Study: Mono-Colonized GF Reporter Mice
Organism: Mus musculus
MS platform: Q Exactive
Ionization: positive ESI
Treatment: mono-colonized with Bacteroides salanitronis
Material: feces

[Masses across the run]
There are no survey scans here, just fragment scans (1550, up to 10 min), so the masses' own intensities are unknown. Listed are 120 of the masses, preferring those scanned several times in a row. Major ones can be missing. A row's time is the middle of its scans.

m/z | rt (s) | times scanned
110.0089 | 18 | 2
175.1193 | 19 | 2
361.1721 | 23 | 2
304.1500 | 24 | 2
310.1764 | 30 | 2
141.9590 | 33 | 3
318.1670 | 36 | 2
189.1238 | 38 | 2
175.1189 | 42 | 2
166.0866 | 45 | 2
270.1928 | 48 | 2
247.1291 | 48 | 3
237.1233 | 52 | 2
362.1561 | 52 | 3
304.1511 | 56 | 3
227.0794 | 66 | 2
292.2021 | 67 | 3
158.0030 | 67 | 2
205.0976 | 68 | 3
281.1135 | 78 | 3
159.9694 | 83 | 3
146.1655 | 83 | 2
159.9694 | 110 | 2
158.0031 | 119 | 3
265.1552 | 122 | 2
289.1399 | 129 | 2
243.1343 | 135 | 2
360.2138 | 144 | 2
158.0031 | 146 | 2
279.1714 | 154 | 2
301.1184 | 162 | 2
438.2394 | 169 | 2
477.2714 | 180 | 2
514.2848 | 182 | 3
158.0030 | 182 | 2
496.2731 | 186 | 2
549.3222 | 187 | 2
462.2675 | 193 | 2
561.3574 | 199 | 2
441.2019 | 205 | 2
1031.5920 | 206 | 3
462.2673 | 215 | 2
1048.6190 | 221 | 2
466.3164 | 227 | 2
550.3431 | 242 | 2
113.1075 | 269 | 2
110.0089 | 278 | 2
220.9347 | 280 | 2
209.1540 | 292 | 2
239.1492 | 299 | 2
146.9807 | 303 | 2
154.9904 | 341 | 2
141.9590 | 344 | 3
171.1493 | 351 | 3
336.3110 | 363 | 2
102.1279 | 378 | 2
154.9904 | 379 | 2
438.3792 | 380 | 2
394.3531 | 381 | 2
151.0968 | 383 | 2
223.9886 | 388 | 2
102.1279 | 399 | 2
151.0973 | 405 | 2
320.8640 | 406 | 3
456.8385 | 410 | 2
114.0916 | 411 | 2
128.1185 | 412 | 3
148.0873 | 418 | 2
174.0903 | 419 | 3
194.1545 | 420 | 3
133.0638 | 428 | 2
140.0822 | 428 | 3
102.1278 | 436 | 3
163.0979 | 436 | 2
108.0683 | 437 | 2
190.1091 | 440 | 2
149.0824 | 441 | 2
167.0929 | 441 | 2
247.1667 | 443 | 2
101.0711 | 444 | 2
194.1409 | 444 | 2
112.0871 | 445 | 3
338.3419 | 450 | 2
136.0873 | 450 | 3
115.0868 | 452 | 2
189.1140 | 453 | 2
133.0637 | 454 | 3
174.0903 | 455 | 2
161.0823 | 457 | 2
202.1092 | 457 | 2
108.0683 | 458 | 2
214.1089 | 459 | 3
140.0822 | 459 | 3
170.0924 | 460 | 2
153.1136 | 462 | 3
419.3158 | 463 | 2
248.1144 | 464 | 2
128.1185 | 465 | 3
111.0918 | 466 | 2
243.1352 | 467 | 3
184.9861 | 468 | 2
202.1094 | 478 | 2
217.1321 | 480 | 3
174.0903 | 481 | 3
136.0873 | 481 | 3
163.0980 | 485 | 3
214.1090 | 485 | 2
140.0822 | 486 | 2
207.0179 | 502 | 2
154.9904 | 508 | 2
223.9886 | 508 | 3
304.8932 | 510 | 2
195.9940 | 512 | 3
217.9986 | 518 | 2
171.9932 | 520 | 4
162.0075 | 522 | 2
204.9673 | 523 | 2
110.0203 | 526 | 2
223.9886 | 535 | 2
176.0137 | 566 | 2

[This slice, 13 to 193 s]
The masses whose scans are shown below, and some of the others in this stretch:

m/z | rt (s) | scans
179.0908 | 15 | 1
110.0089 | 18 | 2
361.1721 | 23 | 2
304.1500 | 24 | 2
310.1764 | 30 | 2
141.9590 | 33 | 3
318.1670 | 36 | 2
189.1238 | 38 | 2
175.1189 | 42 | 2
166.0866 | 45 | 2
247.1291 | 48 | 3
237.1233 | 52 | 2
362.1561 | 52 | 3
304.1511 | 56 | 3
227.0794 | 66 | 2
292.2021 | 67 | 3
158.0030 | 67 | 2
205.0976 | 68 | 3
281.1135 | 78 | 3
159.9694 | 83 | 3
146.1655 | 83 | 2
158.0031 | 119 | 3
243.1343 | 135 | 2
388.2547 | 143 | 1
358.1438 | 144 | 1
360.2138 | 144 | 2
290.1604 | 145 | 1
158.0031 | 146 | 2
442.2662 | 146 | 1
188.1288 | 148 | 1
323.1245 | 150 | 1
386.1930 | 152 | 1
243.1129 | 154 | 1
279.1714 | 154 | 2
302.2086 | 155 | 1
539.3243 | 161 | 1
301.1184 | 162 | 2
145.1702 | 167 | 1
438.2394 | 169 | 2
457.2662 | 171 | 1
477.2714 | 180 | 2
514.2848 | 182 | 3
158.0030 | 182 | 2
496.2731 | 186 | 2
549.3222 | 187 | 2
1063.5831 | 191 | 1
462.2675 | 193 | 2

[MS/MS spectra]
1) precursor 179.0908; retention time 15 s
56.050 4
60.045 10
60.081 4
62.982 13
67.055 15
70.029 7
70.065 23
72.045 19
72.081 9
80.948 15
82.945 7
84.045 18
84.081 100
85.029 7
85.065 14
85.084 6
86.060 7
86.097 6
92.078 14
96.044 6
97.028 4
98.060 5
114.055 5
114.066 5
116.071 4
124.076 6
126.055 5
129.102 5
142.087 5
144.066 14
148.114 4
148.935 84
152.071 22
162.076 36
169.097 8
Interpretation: Ion formula probably C6H12N4NaO+. Another ion of the same compound would help confirm this.

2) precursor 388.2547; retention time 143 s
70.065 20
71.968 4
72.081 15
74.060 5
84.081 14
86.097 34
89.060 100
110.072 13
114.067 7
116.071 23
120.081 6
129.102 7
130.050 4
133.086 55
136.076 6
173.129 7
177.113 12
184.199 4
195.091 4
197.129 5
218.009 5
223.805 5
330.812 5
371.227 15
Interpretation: The ion is C16H38NO9+. (p = 0.99). Class: Organooxygen compounds.
Fragment ions: 371.227 = C16H35O9+ loss of NH3; 177.113 = C8H17O4+; 133.086 = C6H13O3+; 89.060 = C4H9O2+

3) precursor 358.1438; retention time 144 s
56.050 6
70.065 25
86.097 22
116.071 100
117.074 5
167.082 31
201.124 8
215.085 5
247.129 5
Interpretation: C15H24N3O5S+; most likely C15H23N3O5S as [M+H]+. No structure assigned. (p = 0.92).
Fragment ions: 247.129 = C10H19N2O5+ loss of C5H5NS; 215.085 = C9H15N2O2S+ loss of C6H9NO3; 201.124 = C9H17N2O3+ loss of C6H7NO2S; 167.082 = C8H11N2O2+ loss of C7H13NO3S; 116.071 = C5H10NO2+; 86.097 = C5H12N+; 70.065 = C4H8N+; 56.050 = C3H6N+
Structure candidates, most likely first: CSCCC(NC(=O)C1CCC(=O)N1)C(=O)N1CCCC1C(=O)O as [M+H]+ (in silico) (0.20); Glu-Met-Pro, CSCCC(NC(=O)C(N)CCC(=O)O)C(=O)N1CCCC1C(=O)O as [M+H-H2O]+ (0.05); none of these (0.75)

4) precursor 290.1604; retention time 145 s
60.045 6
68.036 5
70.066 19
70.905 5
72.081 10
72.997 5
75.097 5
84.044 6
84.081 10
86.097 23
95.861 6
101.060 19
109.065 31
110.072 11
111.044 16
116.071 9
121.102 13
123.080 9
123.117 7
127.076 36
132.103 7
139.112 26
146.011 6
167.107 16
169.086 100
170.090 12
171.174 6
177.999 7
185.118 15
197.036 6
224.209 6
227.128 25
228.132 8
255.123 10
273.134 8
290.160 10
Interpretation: The ion is C13H24NO6+. (p = 0.99).
Fragment ions: 290.160 = C13H24NO6+ (precursor); 273.134 = C13H21O6+ loss of NH3; 255.123 = C13H19O5+ loss of H2O + NH3; 227.128 = C12H19O4+ loss of CH5NO2; 185.118 = C10H17O3+ loss of C3H7NO3; 171.174 = C11H23O+ loss of C2HNO5; 169.086 = C9H13O3+ loss of C4H11NO3; 167.107 = C10H15O2+ loss of C3H9NO4; 139.112 = C9H15O+ loss of C4H9NO5; 127.076 = C7H11O2+ loss of C6H13NO4; 123.117 = C9H15+ loss of C4H9NO6; 123.080 = C8H11O+ loss of C5H13NO5; 121.102 = C9H13+ loss of C4H11NO6; 111.044 = C6H7O2+ loss of C7H17NO4; 109.065 = C7H9O+ loss of C6H15NO5; 101.060 = C5H9O2+ loss of C8H15NO4

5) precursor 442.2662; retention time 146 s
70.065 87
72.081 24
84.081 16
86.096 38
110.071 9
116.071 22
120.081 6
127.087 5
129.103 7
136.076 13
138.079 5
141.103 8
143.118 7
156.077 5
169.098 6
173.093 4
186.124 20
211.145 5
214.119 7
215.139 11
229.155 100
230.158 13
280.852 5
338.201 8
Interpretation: C20H36N5O6+; most likely C20H35N5O6 as [M+H]+. No structure assigned. (p = 0.97).
Fragment ions: 229.155 = C11H21N2O3+; 215.139 = C10H19N2O3+; 214.119 = C9H16N3O3+; 211.145 = C11H19N2O2+; 186.124 = C8H16N3O2+; 173.093 = C7H13N2O3+; 169.098 = C8H13N2O2+; 156.077 = C6H10N3O2+; 143.118 = C7H15N2O+; 141.103 = C7H13N2O+; 136.076 = C8H10NO+; 129.103 = C6H13N2O+; 127.087 = C6H11N2O+; 120.081 = C8H10N+; 116.071 = C5H10NO2+; 110.071 = C5H8N3+; 86.096 = C5H12N+; 84.081 = C5H10N+; 72.081 = C4H10N+; 70.065 = C4H8N+
Structure candidates for C20H35N5O6 [M+H]+, most likely first: CCC(C)C(NC(=O)C1CCCN1C(=O)C(NC(=O)C(N)CC(N)=O)C(C)C)C(=O)O (in silico) (0.10); CC(C)CC(NC(=O)C1CCCN1C(=O)C(NC(=O)C(N)CC(N)=O)C(C)C)C(=O)O (in silico) (0.05); none of these (0.85)

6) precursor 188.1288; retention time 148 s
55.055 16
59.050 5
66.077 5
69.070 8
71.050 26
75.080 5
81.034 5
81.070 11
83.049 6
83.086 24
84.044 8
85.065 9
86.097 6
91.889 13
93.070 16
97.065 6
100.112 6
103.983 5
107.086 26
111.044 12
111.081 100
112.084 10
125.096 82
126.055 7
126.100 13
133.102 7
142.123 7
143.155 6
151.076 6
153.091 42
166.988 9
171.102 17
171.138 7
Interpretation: C9H18NO3+; most likely C9H14O3 as [M+NH4]+. No structure assigned. (p = 0.90). Class: Lactones.
Fragment ions: 171.102 = C9H15O3+ loss of NH3; 153.091 = C9H13O2+ loss of H2O + NH3; 125.096 = C8H13O+ loss of CH5NO2; 111.081 = C7H11O+ loss of C2H7NO2; 111.044 = C6H7O2+; 107.086 = C8H11+; 97.065 = C6H9O+ loss of C3H9NO2; 93.070 = C7H9+; 85.065 = C5H9O+ loss of C4H9NO2; 83.086 = C6H11+ loss of C3H7NO3; 83.049 = C5H7O+ loss of C4H11NO2; 81.070 = C6H9+ loss of C3H9NO3; 81.034 = C5H5O+; 71.050 = C4H7O+ loss of C5H11NO2; 69.070 = C5H9+ loss of C4H9NO3; 59.050 = C3H7O+ loss of C6H11NO2; 55.055 = C4H7+ loss of C5H11NO3
Structure candidates for C9H14O3 [M+NH4]+, most likely first: 5-acetyl-4,4,5-trimethyloxolan-2-one, CC(=O)C1(C)OC(=O)CC1(C)C (0.06); 7-acetyl-7-methyloxepan-2-one, CC(=O)C1(C)CCCCC(=O)O1 (0.04); none of these (0.90)

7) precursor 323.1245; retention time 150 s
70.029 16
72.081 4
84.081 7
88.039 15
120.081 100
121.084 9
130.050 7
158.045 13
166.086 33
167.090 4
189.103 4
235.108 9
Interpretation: C15H19N2O6+; most likely C15H18N2O6 as [M+H]+. No structure assigned. (p = 0.99). Class: Carboxylic acids and derivatives.
Fragment ions: 235.108 = C12H15N2O3+ loss of C3H4O3; 189.103 = C11H13N2O+ loss of C4H6O5; 166.086 = C9H12NO2+ loss of C6H7NO4; 158.045 = C6H8NO4+ loss of C9H11NO2; 130.050 = C5H8NO3+ loss of C10H11NO3; 120.081 = C8H10N+; 88.039 = C3H6NO2+; 84.081 = C5H10N+; 72.081 = C4H10N+; 70.029 = C3H4NO+
Structure candidates for C15H18N2O6 [M+H]+, most likely first: CC(=O)NC(CC(=O)O)C(=O)NC(Cc1ccccc1)C(=O)O (in silico) (0.21); none of these (0.79)

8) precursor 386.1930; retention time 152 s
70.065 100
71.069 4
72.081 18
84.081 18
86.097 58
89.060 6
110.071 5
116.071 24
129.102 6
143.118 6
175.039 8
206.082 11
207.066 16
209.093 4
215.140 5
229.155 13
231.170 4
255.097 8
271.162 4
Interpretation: The ion is C17H28N3O7+. Another ion of the same compound would help confirm this. (p = 0.90).
Fragment ions: 255.097 = C11H15N2O5+ loss of C6H13NO2; 231.170 = C11H23N2O3+ loss of C6H5NO4; 229.155 = C11H21N2O3+ loss of C6H7NO4; 215.140 = C10H19N2O3+ loss of C7H9NO4; 209.093 = C10H13N2O3+ loss of C7H15NO4; 207.066 = C11H11O4+ loss of C6H17N3O3; 206.082 = C11H12NO3+ loss of C6H16N2O4; 175.039 = C10H7O3+; 143.118 = C7H15N2O+; 129.102 = C6H13N2O+; 116.071 = C5H10NO2+; 110.071 = C5H8N3+; 89.060 = C4H9O2+; 86.097 = C5H12N+; 84.081 = C5H10N+; 72.081 = C4H10N+; 70.065 = C4H8N+

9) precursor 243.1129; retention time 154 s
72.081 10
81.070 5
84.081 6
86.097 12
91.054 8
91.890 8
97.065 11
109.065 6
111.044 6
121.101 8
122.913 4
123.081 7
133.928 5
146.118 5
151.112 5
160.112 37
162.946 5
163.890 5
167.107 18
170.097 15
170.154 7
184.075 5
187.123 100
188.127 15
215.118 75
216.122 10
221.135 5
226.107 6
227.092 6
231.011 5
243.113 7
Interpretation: The ion is C14H15N2O2+. (p = 0.99).
Fragment ions: 243.113 = C14H15N2O2+ (precursor); 215.118 = C13H15N2O+ loss of CO; 187.123 = C12H15N2+ loss of C2O2; 170.097 = C12H12N+ loss of C2H3NO2; 160.112 = C11H14N+ loss of C3HNO2; 123.081 = C8H11O+ loss of C6H4N2O; 111.044 = C6H7O2+ loss of C8H8N2; 109.065 = C7H9O+ loss of C7H6N2O; 97.065 = C6H9O+ loss of C8H6N2O; 91.054 = C7H7+ loss of C7H8N2O2; 84.081 = C5H10N+ loss of C9H5NO2; 81.070 = C6H9+ loss of C8H6N2O2; 72.081 = C4H10N+ loss of C10H5NO2
Structure candidates, most likely first: cyclo(6,7-en-Pro-Phe), O=C1NC(Cc2ccccc2)C(=O)N2CCC=C12 as [M+H]+ (0.13); Penicillatide B, O=C1NC(O)(Cc2ccccc2)C(=O)N2CCCC12 as [M+H-H2O]+ (0.03); none of these (0.84)

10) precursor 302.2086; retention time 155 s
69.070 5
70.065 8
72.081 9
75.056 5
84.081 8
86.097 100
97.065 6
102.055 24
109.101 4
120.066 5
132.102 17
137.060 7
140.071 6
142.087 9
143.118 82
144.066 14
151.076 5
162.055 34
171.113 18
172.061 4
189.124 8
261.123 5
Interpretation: C14H28N3O4+; most likely C14H27N3O4 as [M+H]+. No structure assigned. (p = 0.94).
Fragment ions: 189.124 = C8H17N2O3+ loss of C6H11NO; 172.061 = C7H10NO4+ loss of C7H18N2; 171.113 = C8H15N2O2+ loss of C6H13NO2; 162.055 = C9H8NO2+; 151.076 = C9H11O2+; 144.066 = C6H10NO3+ loss of C8H18N2O; 143.118 = C7H15N2O+ loss of C7H13NO3; 142.087 = C7H12NO2+ loss of C7H16N2O2; 140.071 = C7H10NO2+ loss of C7H18N2O2; 137.060 = C8H9O2+; 132.102 = C6H14NO2+ loss of C8H14N2O2; 120.066 = C4H10NO3+ loss of C10H18N2O; 109.101 = C8H13+ loss of C6H15N3O4; 102.055 = C4H8NO2+; 97.065 = C6H9O+; 86.097 = C5H12N+; 84.081 = C5H10N+; 75.056 = C2H7N2O+; 72.081 = C4H10N+; 70.065 = C4H8N+; 69.070 = C5H9+
Structure candidates for C14H27N3O4 [M+H]+, most likely first: Gly-Ile-Ile, CCC(C)C(NC(=O)C(NC(=O)CN)C(C)CC)C(=O)O (0.18); Gly-Leu-Ile, CCC(C)C(NC(=O)C(CC(C)C)NC(=O)CN)C(=O)O (0.04); none of these (0.78)

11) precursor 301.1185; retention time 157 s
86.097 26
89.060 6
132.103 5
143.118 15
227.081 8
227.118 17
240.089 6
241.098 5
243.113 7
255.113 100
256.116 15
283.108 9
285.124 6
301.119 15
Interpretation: C16H17N2O4+; most likely C16H16N2O4 as [M+H]+. No structure assigned. (p = 0.90).
Fragment ions: 301.119 = C16H17N2O4+ (precursor); 283.108 = C16H15N2O3+ loss of H2O; 255.113 = C15H15N2O2+ loss of CH2O2; 243.113 = C14H15N2O2+ loss of C2H2O2; 241.098 = C14H13N2O2+ loss of C2H4O2; 227.118 = C14H15N2O+ loss of C2H2O3; 227.081 = C13H11N2O2+ loss of C3H6O2

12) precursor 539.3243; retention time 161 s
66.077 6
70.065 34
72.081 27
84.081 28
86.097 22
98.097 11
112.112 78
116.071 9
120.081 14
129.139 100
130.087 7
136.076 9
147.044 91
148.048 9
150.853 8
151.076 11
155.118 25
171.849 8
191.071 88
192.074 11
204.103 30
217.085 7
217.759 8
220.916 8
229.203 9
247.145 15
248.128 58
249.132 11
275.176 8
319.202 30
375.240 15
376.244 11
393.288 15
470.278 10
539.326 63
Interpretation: C30H43N4O5+; most likely C30H42N4O5 as [M+H]+. No structure assigned. (p = 0.94).
Fragment ions: 539.326 = C30H43N4O5+ (precursor); 393.288 = C21H37N4O3+ loss of C9H6O2; 375.240 = C20H31N4O3+ loss of C10H12O2; 319.202 = C18H27N2O3+; 275.176 = C16H23N2O2+; 248.128 = C14H18NO3+; 247.145 = C14H19N2O2+; 229.203 = C11H25N4O+; 204.103 = C12H14NO2+; 191.071 = C11H11O3+; 155.118 = C8H15N2O+; 151.076 = C9H11O2+; 147.044 = C9H7O2+; 136.076 = C8H10NO+; 130.087 = C6H12NO2+; 129.139 = C7H17N2+; 120.081 = C8H10N+; 116.071 = C5H10NO2+; 112.112 = C7H14N+; 98.097 = C6H12N+; 86.097 = C5H12N+; 84.081 = C5H10N+; 72.081 = C4H10N+; 70.065 = C4H8N+
Structure candidates for C30H42N4O5 [M+H]+, most likely first: COc1ccc(C=CC(=O)N2CCCCNCCCNC(c3ccc(O)cc3)CC(=O)NCCC2)cc1OC (in silico) (0.13); none of these (0.87)

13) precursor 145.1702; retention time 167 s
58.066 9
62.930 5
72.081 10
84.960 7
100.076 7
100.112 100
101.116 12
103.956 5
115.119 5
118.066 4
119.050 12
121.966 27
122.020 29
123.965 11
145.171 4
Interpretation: C8H21N2+; most likely C8H20N2 as [M+H]+. No structure assigned. (p = 0.92). Class: Organonitrogen compounds.
Fragment ions: 145.171 = C8H21N2+ (precursor); 100.112 = C6H14N+ loss of C2H7N; 72.081 = C4H10N+ loss of C4H11N; 58.066 = C3H8N+ loss of C5H13N

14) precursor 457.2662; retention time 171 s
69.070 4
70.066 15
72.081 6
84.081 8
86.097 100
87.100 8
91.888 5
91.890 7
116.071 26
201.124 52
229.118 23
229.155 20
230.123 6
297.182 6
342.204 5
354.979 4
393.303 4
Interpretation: C21H37N4O7+; most likely C21H36N4O7 as [M+H]+. No structure assigned. (p = 0.98).
Fragment ions: 342.204 = C16H28N3O5+ loss of C5H9NO2; 297.182 = C15H25N2O4+ loss of C6H12N2O3; 229.155 = C11H21N2O3+; 229.118 = C10H17N2O4+; 201.124 = C9H17N2O3+; 116.071 = C5H10NO2+; 86.097 = C5H12N+; 84.081 = C5H10N+; 72.081 = C4H10N+; 70.066 = C4H8N+; 69.070 = C5H9+

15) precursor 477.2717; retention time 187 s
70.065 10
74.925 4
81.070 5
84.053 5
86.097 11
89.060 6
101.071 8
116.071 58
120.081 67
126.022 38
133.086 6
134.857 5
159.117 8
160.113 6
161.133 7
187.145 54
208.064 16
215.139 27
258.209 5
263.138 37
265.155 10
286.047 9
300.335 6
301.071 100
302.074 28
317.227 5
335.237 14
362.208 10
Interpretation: C24H37N4O6+; most likely C24H36N4O6 as [M+H]+. No structure assigned. A better scan would help confirm this. (p = 0.74).
Fragment ions: 362.208 = C19H28N3O4+ loss of C5H9NO2; 335.237 = C22H29N3+•; 265.155 = C14H21N2O3+; 215.139 = C10H19N2O3+; 208.064 = C13H8N2O+•; 187.145 = C9H19N2O2+; 161.133 = C12H17+; 160.113 = C11H14N+; 159.117 = C12H15+; 120.081 = C8H10N+; 116.071 = C5H10NO2+; 101.071 = C4H9N2O+; 86.097 = C5H12N+; 81.070 = C6H9+; 70.065 = C4H8N+
Structure candidates for C24H36N4O6 [M+H]+, most likely first: CCC(C)C(NC(=O)C(N)C(C)O)C(=O)NC(Cc1ccccc1)C(=O)N1CCCC1C(=O)O (in silico) (0.13); none of these (0.87)

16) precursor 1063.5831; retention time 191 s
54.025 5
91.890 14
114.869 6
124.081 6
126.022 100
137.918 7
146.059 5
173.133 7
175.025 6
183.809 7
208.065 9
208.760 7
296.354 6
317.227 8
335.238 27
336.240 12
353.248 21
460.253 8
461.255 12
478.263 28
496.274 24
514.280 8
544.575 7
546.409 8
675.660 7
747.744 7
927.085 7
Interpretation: Ion formula probably C52H91N2O16S2+. (p = 0.53).
Fragment ions: 675.660 = C44H87N2S+; 496.274 = C26H42NO6S+; 478.263 = C26H40NO5S+; 460.253 = C26H38NO4S+; 208.065 = C7H14NO4S+; 175.025 = C7H11OS2+; 173.133 = C13H17+; 126.022 = C2H8NO3S+

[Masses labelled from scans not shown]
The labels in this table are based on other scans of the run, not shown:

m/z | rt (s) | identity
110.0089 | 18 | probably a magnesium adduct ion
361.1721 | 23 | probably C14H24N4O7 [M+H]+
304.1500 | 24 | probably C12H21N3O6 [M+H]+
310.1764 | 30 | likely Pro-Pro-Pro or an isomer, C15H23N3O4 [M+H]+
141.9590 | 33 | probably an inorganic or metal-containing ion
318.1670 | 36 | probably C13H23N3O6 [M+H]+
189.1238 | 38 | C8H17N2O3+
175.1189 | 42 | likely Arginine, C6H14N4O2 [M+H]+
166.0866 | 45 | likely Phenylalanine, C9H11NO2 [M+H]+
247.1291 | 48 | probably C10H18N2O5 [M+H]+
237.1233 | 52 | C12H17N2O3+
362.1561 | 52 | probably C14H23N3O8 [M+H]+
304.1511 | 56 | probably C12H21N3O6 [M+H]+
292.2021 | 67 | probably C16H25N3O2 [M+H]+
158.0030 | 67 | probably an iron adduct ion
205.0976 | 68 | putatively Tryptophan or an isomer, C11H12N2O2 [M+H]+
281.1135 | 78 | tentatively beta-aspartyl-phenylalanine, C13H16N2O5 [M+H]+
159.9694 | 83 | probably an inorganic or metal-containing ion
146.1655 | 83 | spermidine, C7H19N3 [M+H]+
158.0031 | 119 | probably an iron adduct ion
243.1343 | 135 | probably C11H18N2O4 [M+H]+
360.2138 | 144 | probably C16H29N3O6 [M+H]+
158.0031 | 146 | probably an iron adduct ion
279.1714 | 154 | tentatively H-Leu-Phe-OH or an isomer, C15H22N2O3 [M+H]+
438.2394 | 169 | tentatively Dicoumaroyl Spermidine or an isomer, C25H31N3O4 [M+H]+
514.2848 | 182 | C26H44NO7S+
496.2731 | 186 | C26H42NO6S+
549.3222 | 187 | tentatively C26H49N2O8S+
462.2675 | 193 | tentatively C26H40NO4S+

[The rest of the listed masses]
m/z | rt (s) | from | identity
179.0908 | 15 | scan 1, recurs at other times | tentatively C6H12N4NaO+ (perhaps background, or a peak's tail)
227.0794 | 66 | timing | probably [M+Na]+ of the molecule that gives 205.0976 (putatively Tryptophan or an isomer)
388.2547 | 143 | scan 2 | C16H38NO9+
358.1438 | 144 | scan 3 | probably C15H23N3O5S [M+H]+
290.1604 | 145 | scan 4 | C13H24NO6+
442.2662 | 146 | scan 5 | probably C20H35N5O6 [M+H]+
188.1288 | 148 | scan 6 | probably C9H14O3 [M+NH4]+
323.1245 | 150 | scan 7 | probably C15H18N2O6 [M+H]+
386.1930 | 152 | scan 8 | probably C17H28N3O7+
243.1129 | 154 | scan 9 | C14H15N2O2+
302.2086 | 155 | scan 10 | probably C14H27N3O4 [M+H]+
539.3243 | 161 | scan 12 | probably C30H42N4O5 [M+H]+
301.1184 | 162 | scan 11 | probably C16H16N2O4 [M+H]+
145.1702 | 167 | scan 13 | probably C8H20N2 [M+H]+
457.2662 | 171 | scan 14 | probably C21H36N4O7 [M+H]+
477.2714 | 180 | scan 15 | probably C24H36N4O6 [M+H]+
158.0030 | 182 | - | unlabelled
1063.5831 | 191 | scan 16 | tentatively C52H91N2O16S2+

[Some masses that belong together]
- At 68 s, 2 masses probably come from one molecule, putatively Tryptophan or an isomer (C11H12N2O2): 205.0976 [M+H]+ and 227.0794 [M+Na]+.